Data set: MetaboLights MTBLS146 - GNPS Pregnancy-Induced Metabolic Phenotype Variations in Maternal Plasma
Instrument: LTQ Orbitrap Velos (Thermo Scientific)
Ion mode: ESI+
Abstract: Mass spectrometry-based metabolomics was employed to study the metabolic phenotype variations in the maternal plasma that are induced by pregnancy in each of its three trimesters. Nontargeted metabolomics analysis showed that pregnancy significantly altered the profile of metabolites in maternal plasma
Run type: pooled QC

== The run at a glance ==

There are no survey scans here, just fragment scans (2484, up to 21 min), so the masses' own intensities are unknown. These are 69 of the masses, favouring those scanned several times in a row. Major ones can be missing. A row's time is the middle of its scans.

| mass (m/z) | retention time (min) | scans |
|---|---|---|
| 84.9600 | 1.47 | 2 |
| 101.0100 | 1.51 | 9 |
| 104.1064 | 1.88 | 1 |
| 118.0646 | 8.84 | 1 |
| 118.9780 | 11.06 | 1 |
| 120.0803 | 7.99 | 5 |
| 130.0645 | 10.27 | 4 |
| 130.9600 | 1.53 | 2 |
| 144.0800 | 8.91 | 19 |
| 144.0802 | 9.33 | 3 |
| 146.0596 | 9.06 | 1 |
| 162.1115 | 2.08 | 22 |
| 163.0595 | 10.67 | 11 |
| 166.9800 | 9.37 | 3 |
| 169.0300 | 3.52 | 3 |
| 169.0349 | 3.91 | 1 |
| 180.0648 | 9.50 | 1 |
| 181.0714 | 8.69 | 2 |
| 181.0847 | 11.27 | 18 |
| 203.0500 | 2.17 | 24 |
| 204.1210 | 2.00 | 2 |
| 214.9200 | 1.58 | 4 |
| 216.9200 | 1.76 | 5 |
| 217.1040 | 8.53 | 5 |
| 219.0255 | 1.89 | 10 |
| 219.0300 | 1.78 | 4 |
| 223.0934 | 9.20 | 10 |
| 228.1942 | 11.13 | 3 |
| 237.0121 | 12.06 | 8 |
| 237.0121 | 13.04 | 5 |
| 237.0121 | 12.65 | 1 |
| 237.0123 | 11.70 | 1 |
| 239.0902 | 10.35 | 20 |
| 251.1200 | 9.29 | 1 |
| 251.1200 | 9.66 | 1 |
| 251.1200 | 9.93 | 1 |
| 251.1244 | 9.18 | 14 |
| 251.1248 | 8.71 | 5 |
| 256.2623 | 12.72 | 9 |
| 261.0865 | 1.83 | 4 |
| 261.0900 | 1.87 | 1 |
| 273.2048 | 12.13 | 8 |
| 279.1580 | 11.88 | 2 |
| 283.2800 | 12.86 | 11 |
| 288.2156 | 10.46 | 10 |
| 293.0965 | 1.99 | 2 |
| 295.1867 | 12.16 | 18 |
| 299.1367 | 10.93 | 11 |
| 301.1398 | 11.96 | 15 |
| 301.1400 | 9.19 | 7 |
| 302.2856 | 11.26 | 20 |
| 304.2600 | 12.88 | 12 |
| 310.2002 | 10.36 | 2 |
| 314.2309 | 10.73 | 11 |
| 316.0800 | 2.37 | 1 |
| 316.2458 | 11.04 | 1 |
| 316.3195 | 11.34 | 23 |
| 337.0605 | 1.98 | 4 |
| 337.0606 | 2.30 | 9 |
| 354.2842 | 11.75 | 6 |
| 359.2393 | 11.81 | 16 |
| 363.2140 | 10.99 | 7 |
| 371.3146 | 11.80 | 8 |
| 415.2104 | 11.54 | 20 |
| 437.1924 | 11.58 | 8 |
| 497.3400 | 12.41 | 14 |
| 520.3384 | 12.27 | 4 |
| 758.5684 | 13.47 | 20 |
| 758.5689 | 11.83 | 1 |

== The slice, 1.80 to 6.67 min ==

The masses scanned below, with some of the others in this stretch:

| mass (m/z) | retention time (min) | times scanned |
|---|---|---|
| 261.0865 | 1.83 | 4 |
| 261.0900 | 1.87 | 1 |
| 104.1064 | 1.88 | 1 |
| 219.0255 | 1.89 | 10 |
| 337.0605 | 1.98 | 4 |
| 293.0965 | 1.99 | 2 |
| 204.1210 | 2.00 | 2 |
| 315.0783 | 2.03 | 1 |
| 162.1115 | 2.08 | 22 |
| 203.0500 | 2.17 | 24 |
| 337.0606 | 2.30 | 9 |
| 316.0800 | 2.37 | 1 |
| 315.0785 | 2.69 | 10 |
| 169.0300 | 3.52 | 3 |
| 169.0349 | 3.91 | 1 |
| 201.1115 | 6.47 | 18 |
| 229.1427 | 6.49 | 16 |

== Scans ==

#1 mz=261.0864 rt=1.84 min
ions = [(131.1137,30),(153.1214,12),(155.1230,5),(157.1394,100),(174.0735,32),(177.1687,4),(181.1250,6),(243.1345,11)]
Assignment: Ion formula C8H18N2NaO4S+; adduct and structure open. This scan alone may not settle the call. Some main peaks are unassigned, so the spectrum may be mixed.

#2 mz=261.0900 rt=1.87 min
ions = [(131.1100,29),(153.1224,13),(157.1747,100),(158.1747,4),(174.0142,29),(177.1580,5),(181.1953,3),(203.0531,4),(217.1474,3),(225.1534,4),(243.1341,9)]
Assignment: Best ion formula, uncertain: C8H18N2NaO4S+. This scan alone may not settle the call. Some main peaks are unassigned, so the spectrum may be mixed.

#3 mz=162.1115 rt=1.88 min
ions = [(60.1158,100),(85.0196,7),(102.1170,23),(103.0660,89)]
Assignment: Best ion formula, uncertain: C7H16NO3+. This scan alone may not settle the call. Some main peaks are unassigned, so the spectrum may be mixed.

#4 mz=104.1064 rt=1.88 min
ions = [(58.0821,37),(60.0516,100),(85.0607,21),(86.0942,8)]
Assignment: Ion formula C5H14NO+; adduct and structure open. This scan alone may not settle the call. Some main peaks are unassigned, so the spectrum may be mixed.

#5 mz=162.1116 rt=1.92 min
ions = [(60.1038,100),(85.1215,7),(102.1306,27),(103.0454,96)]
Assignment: Best ion formula, uncertain: C7H16NO3+. This scan alone may not settle the call. Some main peaks are unassigned, so the spectrum may be mixed.

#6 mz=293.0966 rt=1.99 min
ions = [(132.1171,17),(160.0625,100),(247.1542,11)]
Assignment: Tentatively EDTA, O=C(O)CN(CCN(CC(=O)O)CC(=O)O)CC(=O)O (C10H16N2O8, [M+H]+). This scan alone may not settle the call. Estimated probability 0.69.
Structure candidates for C10H16N2O8 [M+H]+, most likely first:
- 69% EDTA, O=C(O)CN(CCN(CC(=O)O)CC(=O)O)CC(=O)O
- 31% none of these

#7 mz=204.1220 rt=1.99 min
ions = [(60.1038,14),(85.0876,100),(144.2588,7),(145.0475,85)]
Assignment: Ion formula C9H18NO4+; adduct and structure open. This scan alone may not settle the call. Estimated probability 0.97.

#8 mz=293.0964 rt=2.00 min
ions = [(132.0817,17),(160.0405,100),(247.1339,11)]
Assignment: Likely EDTA, O=C(O)CN(CCN(CC(=O)O)CC(=O)O)CC(=O)O (C10H16N2O8, [M+H]+). Estimated probability 0.85. Likely class: Carboxylic acids and derivatives. This scan alone may not settle the call.
Fragment ions:
- 160.0405 C9H6NO2+
- 132.0817 C9H10N+
Structure candidates for C10H16N2O8 [M+H]+, most likely first:
- 85% EDTA, O=C(O)CN(CCN(CC(=O)O)CC(=O)O)CC(=O)O
- 15% none of these

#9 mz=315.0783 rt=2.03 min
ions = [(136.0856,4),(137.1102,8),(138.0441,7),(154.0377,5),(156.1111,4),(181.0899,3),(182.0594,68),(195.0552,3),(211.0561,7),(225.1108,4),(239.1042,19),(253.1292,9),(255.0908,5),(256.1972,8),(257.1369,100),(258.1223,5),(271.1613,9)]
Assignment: Best ion formula, uncertain: C10H16N2NaO8+. This scan alone may not settle the call. Some main peaks are unassigned, so the spectrum may be mixed.

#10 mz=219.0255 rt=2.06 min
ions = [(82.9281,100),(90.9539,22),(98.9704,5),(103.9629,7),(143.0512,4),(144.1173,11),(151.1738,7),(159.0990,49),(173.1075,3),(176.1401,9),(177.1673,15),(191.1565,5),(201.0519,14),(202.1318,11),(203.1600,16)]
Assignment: Likely inorganic or metal-containing ion. This scan alone may not settle the call. Estimated probability 0.78.

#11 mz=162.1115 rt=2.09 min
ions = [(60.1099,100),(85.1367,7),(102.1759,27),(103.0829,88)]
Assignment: Best ion formula, uncertain: C7H16NO3+. This scan alone may not settle the call. Some main peaks are unassigned, so the spectrum may be mixed.

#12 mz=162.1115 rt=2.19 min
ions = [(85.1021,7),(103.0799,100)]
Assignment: Ion formula C7H16NO3+; adduct and structure open. This scan alone may not settle the call. Some main peaks are unassigned, so the spectrum may be mixed.

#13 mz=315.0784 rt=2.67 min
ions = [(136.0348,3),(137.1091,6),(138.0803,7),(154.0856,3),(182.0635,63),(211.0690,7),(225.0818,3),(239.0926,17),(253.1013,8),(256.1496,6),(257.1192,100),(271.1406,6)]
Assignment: Best ion formula, uncertain: C10H16N2NaO8+. This scan alone may not settle the call. Some main peaks are unassigned, so the spectrum may be mixed.

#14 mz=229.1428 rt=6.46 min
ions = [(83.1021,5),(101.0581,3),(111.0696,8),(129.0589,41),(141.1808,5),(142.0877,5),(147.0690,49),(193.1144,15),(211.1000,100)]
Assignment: Best ion formula, uncertain: C12H21O4+. This scan alone may not settle the call. Some main peaks are unassigned, so the spectrum may be mixed.

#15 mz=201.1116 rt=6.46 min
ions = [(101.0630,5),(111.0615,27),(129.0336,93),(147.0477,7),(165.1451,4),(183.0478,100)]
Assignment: Best ion formula, uncertain: C10H17O4+. This scan alone may not settle the call. Some main peaks are unassigned, so the spectrum may be mixed.

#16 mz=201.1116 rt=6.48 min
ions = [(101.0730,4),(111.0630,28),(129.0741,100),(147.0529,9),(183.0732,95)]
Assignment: Best ion formula, uncertain: C10H17O4+. This scan alone may not settle the call. Some main peaks are unassigned, so the spectrum may be mixed.

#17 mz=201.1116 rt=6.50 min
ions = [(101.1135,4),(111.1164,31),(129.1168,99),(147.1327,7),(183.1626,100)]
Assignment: Best ion formula, uncertain: C10H17O4+. This scan alone may not settle the call. Some main peaks are unassigned, so the spectrum may be mixed.

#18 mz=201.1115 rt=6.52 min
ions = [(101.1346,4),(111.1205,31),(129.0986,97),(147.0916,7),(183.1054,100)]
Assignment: Best ion formula, uncertain: C10H17O4+. This scan alone may not settle the call. Some main peaks are unassigned, so the spectrum may be mixed.

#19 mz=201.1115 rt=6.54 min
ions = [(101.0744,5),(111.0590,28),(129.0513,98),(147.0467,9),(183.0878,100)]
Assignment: Best ion formula, uncertain: C10H17O4+. This scan alone may not settle the call. Some main peaks are unassigned, so the spectrum may be mixed.

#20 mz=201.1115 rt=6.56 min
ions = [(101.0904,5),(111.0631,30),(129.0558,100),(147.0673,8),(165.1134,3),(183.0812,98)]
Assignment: Best ion formula, uncertain: C10H17O4+. This scan alone may not settle the call. Some main peaks are unassigned, so the spectrum may be mixed.

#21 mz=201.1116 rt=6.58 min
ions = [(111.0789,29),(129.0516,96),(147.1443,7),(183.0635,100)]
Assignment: Best ion formula, uncertain: C10H17O4+. This scan alone may not settle the call. Some main peaks are unassigned, so the spectrum may be mixed.

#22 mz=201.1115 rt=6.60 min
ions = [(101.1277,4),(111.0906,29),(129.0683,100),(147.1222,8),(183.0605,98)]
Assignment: Best ion formula, uncertain: C10H17O4+. This scan alone may not settle the call. Some main peaks are unassigned, so the spectrum may be mixed.

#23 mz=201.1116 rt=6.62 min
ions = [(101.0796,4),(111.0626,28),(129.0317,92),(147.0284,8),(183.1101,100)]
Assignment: Best ion formula, uncertain: C10H17O4+. This scan alone may not settle the call. Some main peaks are unassigned, so the spectrum may be mixed.

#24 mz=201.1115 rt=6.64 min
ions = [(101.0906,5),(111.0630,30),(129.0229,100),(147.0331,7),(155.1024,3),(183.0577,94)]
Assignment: Best ion formula, uncertain: C10H17O4+. This scan alone may not settle the call. Some main peaks are unassigned, so the spectrum may be mixed.

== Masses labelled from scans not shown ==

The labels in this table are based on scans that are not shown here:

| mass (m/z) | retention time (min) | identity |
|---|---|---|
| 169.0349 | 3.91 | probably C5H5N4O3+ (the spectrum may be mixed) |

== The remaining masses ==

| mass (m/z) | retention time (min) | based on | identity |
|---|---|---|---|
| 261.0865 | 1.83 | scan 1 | probably C8H18N2NaO4S+ (the spectrum may be mixed) |
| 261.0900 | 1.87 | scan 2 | tentatively C8H18N2NaO4S+ (the spectrum may be mixed) |
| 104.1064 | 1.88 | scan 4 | probably C5H14NO+ (the spectrum may be mixed) |
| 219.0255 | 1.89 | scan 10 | probably an inorganic or metal-containing ion |
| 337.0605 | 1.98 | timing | probably [M+2Na-H]+ of the molecule that gives 293.0965 (likely EDTA), usually a lab contaminant |
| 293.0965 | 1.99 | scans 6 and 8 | likely EDTA, C10H16N2O8 [M+H]+, usually a lab contaminant |
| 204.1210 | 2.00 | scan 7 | probably C9H18NO4+ |
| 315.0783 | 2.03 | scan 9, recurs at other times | tentatively C10H16N2NaO8+ (the spectrum may be mixed) (perhaps background, or a peak's tail) |
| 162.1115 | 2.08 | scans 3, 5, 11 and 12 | tentatively C7H16NO3+ (the spectrum may be mixed) |
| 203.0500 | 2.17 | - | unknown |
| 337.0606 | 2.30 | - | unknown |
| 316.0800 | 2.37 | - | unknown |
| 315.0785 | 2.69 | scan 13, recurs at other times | tentatively C10H16N2NaO8+ (the spectrum may be mixed) (perhaps background, or a peak's tail) |
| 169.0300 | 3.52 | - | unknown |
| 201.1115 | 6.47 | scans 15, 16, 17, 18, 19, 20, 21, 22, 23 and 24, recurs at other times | tentatively C10H17O4+ (the spectrum may be mixed) (perhaps background, or a peak's tail) |
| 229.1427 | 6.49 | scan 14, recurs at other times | tentatively C12H21O4+ (the spectrum may be mixed) (perhaps background, or a peak's tail) |

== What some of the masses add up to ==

- At 1.99 min, 2 masses probably come from one molecule, likely EDTA (C10H16N2O8), usually a lab contaminant: 293.0965 [M+H]+ and 337.0605 [M+2Na-H]+.